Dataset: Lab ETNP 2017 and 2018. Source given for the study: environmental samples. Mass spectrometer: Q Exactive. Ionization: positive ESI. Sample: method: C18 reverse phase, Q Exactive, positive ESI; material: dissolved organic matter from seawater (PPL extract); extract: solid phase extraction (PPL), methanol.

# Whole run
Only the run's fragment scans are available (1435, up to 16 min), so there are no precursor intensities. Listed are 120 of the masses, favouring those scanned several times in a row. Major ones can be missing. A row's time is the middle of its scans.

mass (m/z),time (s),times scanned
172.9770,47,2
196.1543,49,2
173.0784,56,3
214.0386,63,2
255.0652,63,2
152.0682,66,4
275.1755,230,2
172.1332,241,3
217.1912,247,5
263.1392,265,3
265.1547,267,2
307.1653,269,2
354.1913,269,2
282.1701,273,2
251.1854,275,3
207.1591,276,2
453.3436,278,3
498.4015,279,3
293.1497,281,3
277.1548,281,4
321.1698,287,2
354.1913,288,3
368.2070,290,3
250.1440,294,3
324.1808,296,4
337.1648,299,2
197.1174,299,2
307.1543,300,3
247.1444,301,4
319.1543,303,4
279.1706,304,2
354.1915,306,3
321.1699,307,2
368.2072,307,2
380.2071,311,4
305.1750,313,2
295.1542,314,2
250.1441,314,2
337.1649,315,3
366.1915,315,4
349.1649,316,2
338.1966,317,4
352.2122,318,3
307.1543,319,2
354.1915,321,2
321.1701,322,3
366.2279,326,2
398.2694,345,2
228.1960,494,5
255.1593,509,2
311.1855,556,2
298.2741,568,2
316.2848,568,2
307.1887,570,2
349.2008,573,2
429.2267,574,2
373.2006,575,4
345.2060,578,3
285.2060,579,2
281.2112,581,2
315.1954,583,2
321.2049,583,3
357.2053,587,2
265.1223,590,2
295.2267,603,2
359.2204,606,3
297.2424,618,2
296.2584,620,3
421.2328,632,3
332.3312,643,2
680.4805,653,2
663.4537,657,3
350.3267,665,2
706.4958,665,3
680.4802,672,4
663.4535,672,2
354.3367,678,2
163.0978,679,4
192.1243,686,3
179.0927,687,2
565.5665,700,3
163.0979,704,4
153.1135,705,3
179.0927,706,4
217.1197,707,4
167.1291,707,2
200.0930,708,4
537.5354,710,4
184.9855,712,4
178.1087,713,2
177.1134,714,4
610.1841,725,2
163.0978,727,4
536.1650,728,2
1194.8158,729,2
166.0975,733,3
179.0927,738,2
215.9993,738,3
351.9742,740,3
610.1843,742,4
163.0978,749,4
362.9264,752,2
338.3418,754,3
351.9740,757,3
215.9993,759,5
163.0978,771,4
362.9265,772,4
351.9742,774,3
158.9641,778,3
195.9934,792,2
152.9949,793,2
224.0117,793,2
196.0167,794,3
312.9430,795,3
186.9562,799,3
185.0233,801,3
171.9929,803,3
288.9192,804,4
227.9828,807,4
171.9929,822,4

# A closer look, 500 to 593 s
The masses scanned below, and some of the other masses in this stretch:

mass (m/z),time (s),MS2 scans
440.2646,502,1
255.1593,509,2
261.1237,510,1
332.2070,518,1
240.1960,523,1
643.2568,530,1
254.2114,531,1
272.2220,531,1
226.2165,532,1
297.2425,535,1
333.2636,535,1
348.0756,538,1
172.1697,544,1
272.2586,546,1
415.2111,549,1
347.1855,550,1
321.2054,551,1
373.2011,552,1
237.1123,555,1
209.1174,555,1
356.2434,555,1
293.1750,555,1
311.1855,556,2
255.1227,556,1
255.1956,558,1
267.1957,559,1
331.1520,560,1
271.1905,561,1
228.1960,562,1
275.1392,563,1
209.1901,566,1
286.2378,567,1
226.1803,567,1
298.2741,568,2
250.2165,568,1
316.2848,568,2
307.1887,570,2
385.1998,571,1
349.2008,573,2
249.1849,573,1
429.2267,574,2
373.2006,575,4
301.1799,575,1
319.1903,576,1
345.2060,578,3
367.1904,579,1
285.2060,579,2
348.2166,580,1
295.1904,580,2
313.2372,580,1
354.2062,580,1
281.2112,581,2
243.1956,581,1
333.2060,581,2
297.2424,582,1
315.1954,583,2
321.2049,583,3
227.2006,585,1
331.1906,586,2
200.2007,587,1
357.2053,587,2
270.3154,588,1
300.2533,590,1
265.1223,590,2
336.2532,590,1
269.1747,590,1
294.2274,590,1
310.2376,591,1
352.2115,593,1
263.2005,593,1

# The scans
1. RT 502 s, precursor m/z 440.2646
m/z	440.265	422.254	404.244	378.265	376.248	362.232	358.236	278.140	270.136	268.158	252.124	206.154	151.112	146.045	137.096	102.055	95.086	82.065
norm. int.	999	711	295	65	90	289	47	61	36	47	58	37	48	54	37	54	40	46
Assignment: Ion formula probably C23H38NO7+. This ion alone may not settle the call. (p = 0.53).
Peak assignments: 440.265 = C23H38NO7+ precursor; 422.254 = C23H36NO6+ loss of H2O; 404.244 = C23H34NO5+ loss of 2 H2O; 378.265 = C22H36NO4+ loss of CH2O3; 376.248 = C22H34NO4+ loss of CH2O2 + H2O; 362.232 = C21H32NO4+ loss of C2H6O3; 278.140 = C15H20NO4+; 206.154 = C13H20NO+; 151.112 = C10H15O+; 146.045 = C5H8NO4+; 137.096 = C9H13O+; 102.055 = C4H8NO2+; 95.086 = C7H11+; 82.065 = C5H8N+

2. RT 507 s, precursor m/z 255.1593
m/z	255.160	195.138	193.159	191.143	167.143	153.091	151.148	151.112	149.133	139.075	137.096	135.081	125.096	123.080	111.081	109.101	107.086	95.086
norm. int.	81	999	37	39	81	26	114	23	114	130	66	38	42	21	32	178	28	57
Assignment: Composition C14H23O4+; not identified further. (p = 0.99).
Peak assignments: 255.160 = C14H23O4+ precursor; 195.138 = C12H19O2+ loss of C2H4O2; 167.143 = C11H19O+ loss of C3H4O3; 151.148 = C11H19+; 149.133 = C11H17+; 139.075 = C8H11O2+; 137.096 = C9H13O+; 125.096 = C8H13O+; 109.101 = C8H13+; 95.086 = C7H11+

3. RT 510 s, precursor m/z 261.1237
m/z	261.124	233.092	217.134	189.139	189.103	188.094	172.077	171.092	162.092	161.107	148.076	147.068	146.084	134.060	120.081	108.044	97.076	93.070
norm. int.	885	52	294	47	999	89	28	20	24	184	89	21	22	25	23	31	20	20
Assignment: Likely formula C14H16N2O3 ([M+H]+, ion C14H17N2O3+). (p = 0.92). Class: Azoles.
Peak assignments: 261.124 = C14H17N2O3+ precursor; 233.092 = C12H13N2O3+ loss of C2H4; 217.134 = C13H17N2O+ loss of CO2; 189.139 = C12H17N2+ loss of C2O3; 189.103 = C11H13N2O+ loss of C3H4O2; 161.107 = C10H13N2+; 148.076 = C9H10NO+

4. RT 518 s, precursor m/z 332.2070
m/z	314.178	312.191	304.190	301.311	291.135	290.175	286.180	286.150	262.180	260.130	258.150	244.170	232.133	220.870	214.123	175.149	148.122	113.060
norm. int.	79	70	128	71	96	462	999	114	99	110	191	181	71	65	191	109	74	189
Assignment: Composition C16H30NO6+; not identified further. A better scan would help confirm this.

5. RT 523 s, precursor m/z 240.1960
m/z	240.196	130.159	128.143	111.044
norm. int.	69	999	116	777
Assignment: Likely formula C14H25NO2 ([M+H]+, ion C14H26NO2+). (p = 0.92).
Candidates for C14H25NO2 [M+H]+, with the chance of each: [5-[(octylamino)methyl]furan-2-yl]methanol, CCCCCCCCNCc1ccc(CO)o1, p=0.45; [5-[(dibutylamino)methyl]furan-2-yl]methanol, CCCCN(CCCC)Cc1ccc(CO)o1, p=0.24; [5-[[bis(2-methylpropyl)amino]methyl]furan-2-yl]methanol, CC(C)CN(Cc1ccc(CO)o1)CC(C)C, p=0.04; something else, p=0.27
Peak assignments: 240.196 = C14H26NO2+ precursor; 130.159 = C8H20N+; 128.143 = C8H18N+; 111.044 = C6H7O2+

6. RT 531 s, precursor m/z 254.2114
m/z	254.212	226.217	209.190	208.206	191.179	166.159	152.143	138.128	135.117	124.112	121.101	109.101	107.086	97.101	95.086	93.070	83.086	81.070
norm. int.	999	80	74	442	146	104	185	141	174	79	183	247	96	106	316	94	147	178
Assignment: Composition C15H28NO2+; not identified further. (p = 0.99).
Peak assignments: 254.212 = C15H28NO2+ precursor; 226.217 = C14H28NO+ loss of CO; 209.190 = C14H25O+ loss of CH3NO; 208.206 = C14H26N+ loss of CH2O2; 191.179 = C14H23+ loss of CH5NO2; 166.159 = C11H20N+ loss of C4H8O2; 152.143 = C10H18N+; 138.128 = C9H16N+; 135.117 = C10H15+; 124.112 = C8H14N+; 121.101 = C9H13+; 109.101 = C8H13+; 107.086 = C8H11+; 97.101 = C7H13+; 95.086 = C7H11+; 93.070 = C7H9+; 83.086 = C6H11+; 81.070 = C6H9+

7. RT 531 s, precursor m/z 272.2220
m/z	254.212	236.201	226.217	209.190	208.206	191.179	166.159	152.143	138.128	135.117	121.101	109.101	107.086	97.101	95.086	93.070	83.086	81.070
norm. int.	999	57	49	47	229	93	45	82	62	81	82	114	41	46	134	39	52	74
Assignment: Likely formula C15H29NO3 ([M+H]+, ion C15H30NO3+). (p = 0.98).
Candidates for C15H29NO3 [M+H]+, with the chance of each: 15-amino-15-oxopentadecanoic acid, NC(=O)CCCCCCCCCCCCCC(=O)O (in silico), p=0.16; something else, p=0.84
Peak assignments: 254.212 = C15H28NO2+ loss of H2O; 236.201 = C15H26NO+ loss of 2 H2O; 226.217 = C14H28NO+ loss of CH2O2; 209.190 = C14H25O+ loss of CH5NO2; 208.206 = C14H26N+ loss of CH2O2 + H2O; 191.179 = C14H23+; 166.159 = C11H20N+; 152.143 = C10H18N+; 138.128 = C9H16N+; 135.117 = C10H15+; 121.101 = C9H13+; 109.101 = C8H13+; 107.086 = C8H11+; 97.101 = C7H13+; 95.086 = C7H11+; 83.086 = C6H11+; 81.070 = C6H9+

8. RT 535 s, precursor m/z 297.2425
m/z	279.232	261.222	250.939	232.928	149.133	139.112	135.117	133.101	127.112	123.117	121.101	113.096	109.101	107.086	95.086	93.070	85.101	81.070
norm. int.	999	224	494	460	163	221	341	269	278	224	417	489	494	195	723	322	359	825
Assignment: Composition C18H33O3+; not identified further. (p = 1.00).
Peak assignments: 279.232 = C18H31O2+ loss of H2O; 261.222 = C18H29O+ loss of 2 H2O; 149.133 = C11H17+; 139.112 = C9H15O+; 135.117 = C10H15+; 133.101 = C10H13+; 127.112 = C8H15O+; 123.117 = C9H15+; 121.101 = C9H13+; 113.096 = C7H13O+; 109.101 = C8H13+; 107.086 = C8H11+; 95.086 = C7H11+; 93.070 = C7H9+; 85.101 = C6H13+; 81.070 = C6H9+

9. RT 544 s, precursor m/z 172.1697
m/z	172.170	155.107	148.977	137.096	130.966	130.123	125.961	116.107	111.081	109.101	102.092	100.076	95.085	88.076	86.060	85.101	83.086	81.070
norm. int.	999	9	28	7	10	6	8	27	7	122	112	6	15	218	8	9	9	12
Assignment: Likely formula C10H21NO ([M+H]+, ion C10H22NO+). (p = 0.97).
Candidates for C10H21NO [M+H]+, with the chance of each: Decanamide, CCCCCCCCCC(N)=O, p=0.20; something else, p=0.80
Peak assignments: 172.170 = C10H22NO+ precursor; 116.107 = C6H14NO+ loss of C4H8; 109.101 = C8H13+; 102.092 = C5H12NO+ loss of C5H10; 95.085 = C7H11+; 88.076 = C4H10NO+ loss of C6H12; 81.070 = C6H9+

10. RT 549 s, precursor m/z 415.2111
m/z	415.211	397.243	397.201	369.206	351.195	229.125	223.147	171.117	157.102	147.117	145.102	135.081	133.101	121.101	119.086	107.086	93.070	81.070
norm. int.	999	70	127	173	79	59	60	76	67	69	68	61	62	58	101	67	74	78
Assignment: Composition C24H31O6+; not identified further. (p = 0.99).
Candidates for C24H30O6 [M+H]+, with the chance of each: CC1=C2CC(=O)OC(C)(C)C2=CCC2(C)C3=C(COC3=O)C(C)(C(=O)C(C)O)CC12, p=0.08; C=C1CC2C3(C)CCC(=O)C(C)(C)C3C(=O)C(=O)C2(C)C2C(=O)OC(C)C(=O)C12C (in silico), p=0.05; CC1=C2CC3(C)C(=O)OC4OC(C)C(=O)C(C43)C2(C)CCC2=C1CC(=O)OC2(C)C (in silico), p=0.04; something else, p=0.83
Peak assignments: 415.211 = C24H31O6+ precursor; 397.201 = C24H29O5+ loss of H2O; 369.206 = C23H29O4+ loss of CH2O2; 351.195 = C23H27O3+ loss of CH2O2 + H2O; 223.147 = C17H19+; 171.117 = C13H15+; 157.102 = C12H13+; 147.117 = C11H15+; 145.102 = C11H13+; 135.081 = C9H11O+; 133.101 = C10H13+; 121.101 = C9H13+; 119.086 = C9H11+; 107.086 = C8H11+; 93.070 = C7H9+; 81.070 = C6H9+

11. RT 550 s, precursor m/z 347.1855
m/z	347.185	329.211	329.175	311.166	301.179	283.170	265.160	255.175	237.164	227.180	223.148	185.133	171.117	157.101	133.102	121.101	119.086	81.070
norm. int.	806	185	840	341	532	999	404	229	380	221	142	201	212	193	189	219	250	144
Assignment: Composition C20H27O5+; not identified further. (p = 1.00).
Peak assignments: 347.185 = C20H27O5+ precursor; 329.175 = C20H25O4+ loss of H2O; 301.179 = C19H25O3+ loss of CH2O2; 283.170 = C19H23O2+ loss of CH2O2 + H2O; 265.160 = C19H21O+; 255.175 = C18H23O+ loss of C2H4O4; 237.164 = C18H21+; 227.180 = C17H23+; 223.148 = C17H19+; 185.133 = C14H17+; 171.117 = C13H15+; 157.101 = C12H13+; 133.102 = C10H13+; 121.101 = C9H13+; 119.086 = C9H11+; 81.070 = C6H9+

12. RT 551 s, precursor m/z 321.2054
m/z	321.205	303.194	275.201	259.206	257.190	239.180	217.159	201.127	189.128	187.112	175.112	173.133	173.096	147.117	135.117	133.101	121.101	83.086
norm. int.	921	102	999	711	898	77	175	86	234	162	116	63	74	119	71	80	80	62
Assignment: Likely formula C19H28O4 ([M+H]+, ion C19H29O4+). (p = 0.87).
Peak assignments: 321.205 = C19H29O4+ precursor; 275.201 = C18H27O2+ loss of CH2O2; 259.206 = C18H27O+ loss of CH2O3; 257.190 = C18H25O+ loss of CH2O2 + H2O; 239.180 = C18H23+; 217.159 = C15H21O+; 201.127 = C14H17O+; 189.128 = C13H17O+; 187.112 = C13H15O+; 175.112 = C12H15O+; 173.133 = C13H17+; 173.096 = C12H13O+; 147.117 = C11H15+; 135.117 = C10H15+; 133.101 = C10H13+; 121.101 = C9H13+; 83.086 = C6H11+

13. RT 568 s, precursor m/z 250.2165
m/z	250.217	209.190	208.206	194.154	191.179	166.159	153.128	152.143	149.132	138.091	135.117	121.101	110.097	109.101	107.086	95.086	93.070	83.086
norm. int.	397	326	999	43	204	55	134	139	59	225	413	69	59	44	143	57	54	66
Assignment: Composition C16H28NO+; not identified further. (p = 0.99).
Peak assignments: 250.217 = C16H28NO+ precursor; 209.190 = C14H25O+ loss of C2H3N; 208.206 = C14H26N+ loss of C2H2O; 194.154 = C12H20NO+ loss of C4H8; 191.179 = C14H23+ loss of C2H5NO; 166.159 = C11H20N+ loss of C5H8O; 153.128 = C10H17O+ loss of C6H11N; 152.143 = C10H18N+ loss of C6H10O; 149.132 = C11H17+; 138.091 = C8H12NO+; 135.117 = C10H15+; 121.101 = C9H13+; 110.097 = C7H12N+; 109.101 = C8H13+; 107.086 = C8H11+; 95.086 = C7H11+; 93.070 = C7H9+; 83.086 = C6H11+

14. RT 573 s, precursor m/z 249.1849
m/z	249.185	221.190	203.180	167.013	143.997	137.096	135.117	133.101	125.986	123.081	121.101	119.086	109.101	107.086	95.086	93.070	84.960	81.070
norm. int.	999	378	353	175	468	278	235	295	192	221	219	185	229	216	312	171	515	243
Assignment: Composition C16H25O2+; not identified further. (p = 0.99).
Peak assignments: 249.185 = C16H25O2+ precursor; 221.190 = C15H25O+ loss of CO; 203.180 = C15H23+ loss of CH2O2; 137.096 = C9H13O+; 135.117 = C10H15+; 133.101 = C10H13+; 123.081 = C8H11O+; 121.101 = C9H13+; 119.086 = C9H11+; 109.101 = C8H13+; 107.086 = C8H11+; 95.086 = C7H11+; 93.070 = C7H9+; 81.070 = C6H9+

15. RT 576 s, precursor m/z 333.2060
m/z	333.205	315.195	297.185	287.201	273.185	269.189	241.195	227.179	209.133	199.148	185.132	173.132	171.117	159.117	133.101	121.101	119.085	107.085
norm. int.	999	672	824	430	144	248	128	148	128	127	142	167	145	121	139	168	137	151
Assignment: Level 3: related to the [M+H-H2O]+ ion of a known compound, C=C1C(=O)OC2C1CCC(C)C(CCC(=O)O)C2(C)O, with +C5H8 (+68.0626 Da). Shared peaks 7, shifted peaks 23. Ion formula C20H29O4+. Treat the relationship as a lead only.
Peak assignments: 333.205 = C20H29O4+ precursor; 315.195 = C20H27O3+ loss of H2O; 297.185 = C20H25O2+ loss of 2 H2O; 287.201 = C19H27O2+ loss of CH2O2; 273.185 = C18H25O2+ loss of C2H4O2; 269.189 = C19H25O+ loss of CH2O2 + H2O; 241.195 = C18H25+ loss of C2H4O4; 227.179 = C17H23+; 199.148 = C15H19+; 185.132 = C14H17+; 173.132 = C13H17+; 171.117 = C13H15+; 159.117 = C12H15+; 119.085 = C9H11+; 107.085 = C8H11+

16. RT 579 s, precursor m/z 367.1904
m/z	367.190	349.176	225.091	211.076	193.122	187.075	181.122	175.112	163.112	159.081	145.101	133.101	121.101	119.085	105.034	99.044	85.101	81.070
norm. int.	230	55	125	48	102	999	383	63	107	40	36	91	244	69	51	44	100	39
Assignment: Composition C23H27O4+; not identified further. (p = 0.99).
Peak assignments: 367.190 = C23H27O4+ precursor; 225.091 = C15H13O2+; 211.076 = C14H11O2+; 193.122 = C12H17O2+; 187.075 = C12H11O2+; 181.122 = C11H17O2+; 175.112 = C12H15O+; 163.112 = C11H15O+; 159.081 = C11H11O+; 133.101 = C10H13+; 121.101 = C9H13+; 119.085 = C9H11+; 105.034 = C7H5O+; 99.044 = C5H7O2+; 85.101 = C6H13+

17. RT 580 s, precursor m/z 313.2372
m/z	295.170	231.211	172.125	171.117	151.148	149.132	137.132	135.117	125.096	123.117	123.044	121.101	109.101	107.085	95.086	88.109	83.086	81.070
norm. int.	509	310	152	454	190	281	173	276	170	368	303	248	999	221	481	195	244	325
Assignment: Low-mass fragments fit 151.148 C11H19+, 149.132 C11H17+, 137.132 C10H17+, 135.117 C10H15+, 125.096 C8H13O+, 123.117 C9H15+, 121.101 C9H13+, 109.101 C8H13+, 107.085 C8H11+, 95.086 C7H11+, 83.086 C6H11+, 81.070 C6H9+. No formula scored well. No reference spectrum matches.

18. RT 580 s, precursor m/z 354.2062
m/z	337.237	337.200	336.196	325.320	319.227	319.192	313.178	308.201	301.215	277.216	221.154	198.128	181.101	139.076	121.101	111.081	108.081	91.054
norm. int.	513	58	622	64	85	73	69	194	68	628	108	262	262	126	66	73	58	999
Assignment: Composition C22H28NO3+; not identified further. (p = 0.98).
Peak assignments: 336.196 = C22H26NO2+ loss of H2O; 308.201 = C21H26NO+ loss of CH2O2; 221.154 = C14H21O2+; 198.128 = C14H16N+; 181.101 = C14H13+; 139.076 = C8H11O2+; 121.101 = C9H13+; 111.081 = C7H11O+; 108.081 = C7H10N+; 91.054 = C7H7+

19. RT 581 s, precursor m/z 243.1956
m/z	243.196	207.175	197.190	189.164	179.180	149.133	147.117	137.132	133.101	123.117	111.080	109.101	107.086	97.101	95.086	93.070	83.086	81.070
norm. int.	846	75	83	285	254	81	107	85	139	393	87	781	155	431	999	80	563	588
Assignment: Level 3: related to the [M+H-H2O]+ ion of Brassylic acid, O=C(O)CCCCCCCCCCCC(=O)O, with +CH4 (+16.0313 Da). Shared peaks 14, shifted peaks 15. That gives C14H27O3+. The scaffold is a hypothesis.
Peak assignments: 243.196 = C14H27O3+ precursor; 207.175 = C14H23O+ loss of 2 H2O; 197.190 = C13H25O+ loss of CH2O2; 189.164 = C14H21+ loss of 3 H2O; 179.180 = C13H23+ loss of CH2O2 + H2O; 149.133 = C11H17+; 147.117 = C11H15+; 137.132 = C10H17+; 133.101 = C10H13+; 123.117 = C9H15+; 111.080 = C7H11O+; 109.101 = C8H13+; 107.086 = C8H11+; 97.101 = C7H13+; 95.086 = C7H11+; 93.070 = C7H9+; 83.086 = C6H11+; 81.070 = C6H9+

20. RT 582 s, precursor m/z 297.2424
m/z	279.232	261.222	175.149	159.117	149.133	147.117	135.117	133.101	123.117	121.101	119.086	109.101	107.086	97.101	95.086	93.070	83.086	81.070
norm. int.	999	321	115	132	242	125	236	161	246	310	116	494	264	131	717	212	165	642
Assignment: Composition C18H33O3+; not identified further. (p = 1.00).
Peak assignments: 279.232 = C18H31O2+ loss of H2O; 261.222 = C18H29O+ loss of 2 H2O; 159.117 = C12H15+; 149.133 = C11H17+; 147.117 = C11H15+; 135.117 = C10H15+; 133.101 = C10H13+; 123.117 = C9H15+; 121.101 = C9H13+; 119.086 = C9H11+; 109.101 = C8H13+; 107.086 = C8H11+; 97.101 = C7H13+; 95.086 = C7H11+; 93.070 = C7H9+; 83.086 = C6H11+; 81.070 = C6H9+

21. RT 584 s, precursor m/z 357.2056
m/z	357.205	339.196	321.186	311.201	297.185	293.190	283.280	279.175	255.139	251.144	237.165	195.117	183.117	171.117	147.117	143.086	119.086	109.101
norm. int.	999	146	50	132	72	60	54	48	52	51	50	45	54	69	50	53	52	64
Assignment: Composition C22H29O4+; not identified further. (p = 0.99).
Peak assignments: 357.205 = C22H29O4+ precursor; 339.196 = C22H27O3+ loss of H2O; 311.201 = C21H27O2+ loss of CH2O2; 297.185 = C20H25O2+ loss of C2H4O2; 293.190 = C21H25O+ loss of CH2O2 + H2O; 279.175 = C20H23O+ loss of C2H6O3; 255.139 = C17H19O2+; 237.165 = C18H21+; 195.117 = C15H15+; 183.117 = C14H15+; 171.117 = C13H15+; 147.117 = C11H15+; 143.086 = C11H11+; 119.086 = C9H11+; 109.101 = C8H13+

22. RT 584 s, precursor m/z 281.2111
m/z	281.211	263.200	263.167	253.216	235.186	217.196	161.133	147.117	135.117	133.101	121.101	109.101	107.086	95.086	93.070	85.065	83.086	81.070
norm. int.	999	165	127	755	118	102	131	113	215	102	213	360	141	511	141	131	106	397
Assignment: Composition C17H29O3+; not identified further. (p = 1.00).
Peak assignments: 281.211 = C17H29O3+ precursor; 263.200 = C17H27O2+ loss of H2O; 253.216 = C16H29O2+ loss of CO; 217.196 = C16H25+ loss of CH2O2 + H2O; 161.133 = C12H17+; 147.117 = C11H15+; 135.117 = C10H15+; 133.101 = C10H13+; 121.101 = C9H13+; 109.101 = C8H13+; 107.086 = C8H11+; 95.086 = C7H11+; 93.070 = C7H9+; 85.065 = C5H9O+; 83.086 = C6H11+; 81.070 = C6H9+

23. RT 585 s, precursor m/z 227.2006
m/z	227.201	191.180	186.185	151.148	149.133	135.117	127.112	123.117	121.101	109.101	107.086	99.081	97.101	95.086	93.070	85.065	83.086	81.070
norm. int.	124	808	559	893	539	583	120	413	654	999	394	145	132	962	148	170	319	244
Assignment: Composition C14H27O2+; not identified further. (p = 1.00).
Peak assignments: 227.201 = C14H27O2+ precursor; 191.180 = C14H23+ loss of 2 H2O; 151.148 = C11H19+ loss of C3H8O2; 149.133 = C11H17+; 127.112 = C8H15O+; 123.117 = C9H15+; 121.101 = C9H13+; 109.101 = C8H13+; 107.086 = C8H11+; 99.081 = C6H11O+; 97.101 = C7H13+; 95.086 = C7H11+; 93.070 = C7H9+; 85.065 = C5H9O+; 83.086 = C6H11+; 81.070 = C6H9+

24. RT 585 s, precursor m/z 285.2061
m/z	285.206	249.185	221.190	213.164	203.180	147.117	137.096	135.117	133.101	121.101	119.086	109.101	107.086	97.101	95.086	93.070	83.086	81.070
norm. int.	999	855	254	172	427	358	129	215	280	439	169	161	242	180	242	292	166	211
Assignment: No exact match. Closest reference: 8-hydroxy-8-(3-octyloxiran-2-yl)octanoic acid, CCCCCCCCC1OC1C(O)CCCCCCC(=O)O ([M+H]+ 315.2530), shifted by -30.0470 (-C2H6). (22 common, 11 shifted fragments) So [M+H]+ of C16H28O4. Treat the relationship as a lead only.
Peak assignments: 285.206 = C16H29O4+ precursor; 249.185 = C16H25O2+ loss of 2 H2O; 221.190 = C15H25O+ loss of CH2O2 + H2O; 213.164 = C16H21+; 203.180 = C15H23+; 147.117 = C11H15+; 137.096 = C9H13O+; 135.117 = C10H15+; 121.101 = C9H13+; 119.086 = C9H11+; 109.101 = C8H13+; 107.086 = C8H11+; 97.101 = C7H13+; 95.086 = C7H11+; 93.070 = C7H9+; 83.086 = C6H11+; 81.070 = C6H9+

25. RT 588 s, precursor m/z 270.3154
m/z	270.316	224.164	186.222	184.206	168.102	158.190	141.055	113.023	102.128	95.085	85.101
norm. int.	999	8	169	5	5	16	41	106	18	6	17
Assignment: Composition C18H40N+; not identified further. (p = 0.97). Class: Organonitrogen compounds.
Peak assignments: 270.316 = C18H40N+ precursor; 186.222 = C12H28N+ loss of C6H12; 158.190 = C10H24N+; 102.128 = C6H16N+; 85.101 = C6H13+

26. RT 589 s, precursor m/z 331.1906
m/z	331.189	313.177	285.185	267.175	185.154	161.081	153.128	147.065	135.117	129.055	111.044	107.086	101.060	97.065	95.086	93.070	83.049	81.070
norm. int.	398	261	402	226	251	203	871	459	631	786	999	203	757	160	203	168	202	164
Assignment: Composition C20H27O4+; not identified further. (p = 1.00).
Peak assignments: 331.189 = C20H27O4+ precursor; 285.185 = C19H25O2+ loss of CH2O2; 267.175 = C19H23O+ loss of CH2O2 + H2O; 185.154 = C11H21O2+; 161.081 = C7H13O4+; 153.128 = C10H17O+; 147.065 = C6H11O4+; 135.117 = C10H15+; 129.055 = C6H9O3+; 111.044 = C6H7O2+; 107.086 = C8H11+; 101.060 = C5H9O2+; 97.065 = C6H9O+; 95.086 = C7H11+; 93.070 = C7H9+; 83.049 = C5H7O+; 81.070 = C6H9+

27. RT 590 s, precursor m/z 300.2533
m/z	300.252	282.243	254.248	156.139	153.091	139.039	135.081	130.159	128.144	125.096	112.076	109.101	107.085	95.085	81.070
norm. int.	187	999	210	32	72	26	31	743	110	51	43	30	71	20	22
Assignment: Likely formula C17H33NO3 ([M+H]+, ion C17H34NO3+). (p = 0.98). Class: Fatty Acyls.
Candidates for C17H33NO3 [M+H]+, with the chance of each: 9-(octylamino)-9-oxononanoic acid, CCCCCCCCNC(=O)CCCCCCCC(=O)O, p=0.30; CCCCN(CCCC)C(=O)CCCCCCCC(=O)O (in silico), p=0.09; something else, p=0.61
Peak assignments: 300.252 = C17H34NO3+ precursor; 282.243 = C17H32NO2+ loss of H2O; 254.248 = C16H32NO+ loss of CH2O2; 153.091 = C9H13O2+; 130.159 = C8H20N+; 128.144 = C8H18N+; 125.096 = C8H13O+; 112.076 = C6H10NO+; 107.085 = C8H11+

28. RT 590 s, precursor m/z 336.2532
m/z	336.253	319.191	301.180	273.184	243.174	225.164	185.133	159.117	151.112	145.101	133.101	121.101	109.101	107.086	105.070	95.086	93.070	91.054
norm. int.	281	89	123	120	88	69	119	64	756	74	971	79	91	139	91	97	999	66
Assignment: Likely formula C20H30O3 ([M+NH4]+, ion C20H34NO3+). (p = 0.92).
Peak assignments: 336.253 = C20H34NO3+ precursor; 273.184 = C18H25O2+; 243.174 = C17H23O+; 225.164 = C17H21+; 159.117 = C12H15+; 151.112 = C10H15O+; 145.101 = C11H13+; 133.101 = C10H13+; 121.101 = C9H13+; 109.101 = C8H13+; 107.086 = C8H11+; 105.070 = C8H9+; 95.086 = C7H11+; 93.070 = C7H9+; 91.054 = C7H7+

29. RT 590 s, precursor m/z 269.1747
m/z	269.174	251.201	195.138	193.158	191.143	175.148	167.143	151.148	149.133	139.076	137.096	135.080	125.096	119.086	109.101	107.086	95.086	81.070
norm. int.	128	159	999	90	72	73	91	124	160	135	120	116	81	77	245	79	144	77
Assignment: Likely formula C15H24O4 ([M+H]+, ion C15H25O4+). (p = 0.90).
Peak assignments: 269.174 = C15H25O4+ precursor; 195.138 = C12H19O2+ loss of C3H6O2; 193.158 = C13H21O+ loss of C2H4O3; 191.143 = C13H19O+ loss of C2H6O3; 175.148 = C13H19+ loss of C2H6O4; 167.143 = C11H19O+; 151.148 = C11H19+; 149.133 = C11H17+; 139.076 = C8H11O2+; 137.096 = C9H13O+; 135.080 = C9H11O+; 125.096 = C8H13O+; 119.086 = C9H11+; 109.101 = C8H13+; 107.086 = C8H11+; 95.086 = C7H11+; 81.070 = C6H9+

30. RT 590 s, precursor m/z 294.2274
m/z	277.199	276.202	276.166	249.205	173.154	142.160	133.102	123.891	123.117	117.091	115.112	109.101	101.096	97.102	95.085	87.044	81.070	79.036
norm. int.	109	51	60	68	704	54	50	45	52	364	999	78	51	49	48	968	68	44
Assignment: Composition C14H32NO5+; not identified further. (p = 0.99).
Peak assignments: 173.154 = C10H21O2+; 133.102 = C10H13+; 123.117 = C9H15+; 117.091 = C6H13O2+; 115.112 = C7H15O+; 109.101 = C8H13+; 101.096 = C6H13O+; 97.102 = C7H13+; 95.085 = C7H11+; 87.044 = C4H7O2+; 81.070 = C6H9+

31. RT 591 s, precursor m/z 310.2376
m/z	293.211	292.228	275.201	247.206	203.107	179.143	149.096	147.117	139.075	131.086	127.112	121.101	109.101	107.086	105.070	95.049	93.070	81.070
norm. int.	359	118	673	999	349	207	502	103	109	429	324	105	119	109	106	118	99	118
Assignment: Composition C18H32NO3+; not identified further. (p = 1.00).
Peak assignments: 293.211 = C18H29O3+ loss of NH3; 292.228 = C18H30NO2+ loss of H2O; 275.201 = C18H27O2+ loss of H2O + NH3; 247.206 = C17H27O+ loss of CH5NO2; 179.143 = C12H19O+; 149.096 = C10H13O+; 147.117 = C11H15+; 139.075 = C8H11O2+; 131.086 = C10H11+; 127.112 = C8H15O+; 121.101 = C9H13+; 109.101 = C8H13+; 107.086 = C8H11+; 105.070 = C8H9+; 95.049 = C6H7O+; 93.070 = C7H9+; 81.070 = C6H9+

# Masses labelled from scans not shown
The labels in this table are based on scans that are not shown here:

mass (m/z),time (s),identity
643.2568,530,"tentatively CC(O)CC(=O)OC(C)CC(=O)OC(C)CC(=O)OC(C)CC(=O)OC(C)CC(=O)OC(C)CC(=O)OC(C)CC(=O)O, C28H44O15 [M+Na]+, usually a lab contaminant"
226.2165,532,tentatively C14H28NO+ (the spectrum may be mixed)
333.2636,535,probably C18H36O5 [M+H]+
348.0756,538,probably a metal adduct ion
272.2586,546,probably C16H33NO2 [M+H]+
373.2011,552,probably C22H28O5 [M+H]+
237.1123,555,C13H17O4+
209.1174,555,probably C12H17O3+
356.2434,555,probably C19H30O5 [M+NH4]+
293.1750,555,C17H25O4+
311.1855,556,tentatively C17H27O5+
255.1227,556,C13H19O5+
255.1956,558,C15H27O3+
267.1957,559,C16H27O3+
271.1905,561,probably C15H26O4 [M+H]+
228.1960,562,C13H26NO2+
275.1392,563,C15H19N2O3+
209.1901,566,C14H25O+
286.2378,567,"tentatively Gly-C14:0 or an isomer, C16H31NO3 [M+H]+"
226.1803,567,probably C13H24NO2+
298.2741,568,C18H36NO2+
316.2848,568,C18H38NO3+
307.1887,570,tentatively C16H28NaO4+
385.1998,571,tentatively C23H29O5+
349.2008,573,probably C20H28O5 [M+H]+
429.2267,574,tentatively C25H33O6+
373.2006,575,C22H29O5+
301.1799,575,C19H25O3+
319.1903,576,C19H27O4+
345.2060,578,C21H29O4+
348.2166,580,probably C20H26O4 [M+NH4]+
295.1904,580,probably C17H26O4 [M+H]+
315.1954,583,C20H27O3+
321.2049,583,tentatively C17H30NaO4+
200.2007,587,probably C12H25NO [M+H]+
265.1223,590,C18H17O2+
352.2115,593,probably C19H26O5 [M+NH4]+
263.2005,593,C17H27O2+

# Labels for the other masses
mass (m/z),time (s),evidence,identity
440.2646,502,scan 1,tentatively C23H38NO7+
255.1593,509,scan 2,C14H23O4+
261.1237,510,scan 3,probably C14H16N2O3 [M+H]+
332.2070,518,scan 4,probably C16H30NO6+
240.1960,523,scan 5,probably C14H25NO2 [M+H]+
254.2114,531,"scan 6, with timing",probably [M+H-H2O]+ of the molecule that gives 272.2220 (C15H29NO3)
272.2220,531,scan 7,probably C15H29NO3 [M+H]+
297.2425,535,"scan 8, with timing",probably [M+H-2H2O]+ of the molecule that gives 333.2636 (C18H36O5)
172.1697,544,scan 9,probably C10H21NO [M+H]+
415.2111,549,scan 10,C24H31O6+
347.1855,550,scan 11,C20H27O5+
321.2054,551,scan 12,probably C19H28O4 [M+H]+
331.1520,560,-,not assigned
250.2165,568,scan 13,C16H28NO+
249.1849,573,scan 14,C16H25O2+
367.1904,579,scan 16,C23H27O4+
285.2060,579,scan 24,probably C16H28O4 [M+H]+
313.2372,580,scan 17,not assigned
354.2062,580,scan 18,C22H28NO3+
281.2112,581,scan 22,C17H29O3+
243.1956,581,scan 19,C14H27O3+
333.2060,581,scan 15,C20H29O4+
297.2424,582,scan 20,C18H33O3+
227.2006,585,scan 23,C14H27O2+
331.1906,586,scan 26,C20H27O4+
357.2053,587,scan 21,C22H29O4+
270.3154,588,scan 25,C18H40N+
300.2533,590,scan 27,probably C17H33NO3 [M+H]+
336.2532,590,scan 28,probably C20H30O3 [M+NH4]+
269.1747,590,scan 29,probably C15H24O4 [M+H]+
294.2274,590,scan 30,C14H32NO5+
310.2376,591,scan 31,C18H32NO3+

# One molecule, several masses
- At 531 s, 2 masses probably come from one molecule, C15H29NO3: 272.2220 [M+H]+ and 254.2114 [M+H-H2O]+.
- At 535 s, 2 masses probably come from one molecule, C18H36O5: 333.2636 [M+H]+ and 297.2425 [M+H-2H2O]+.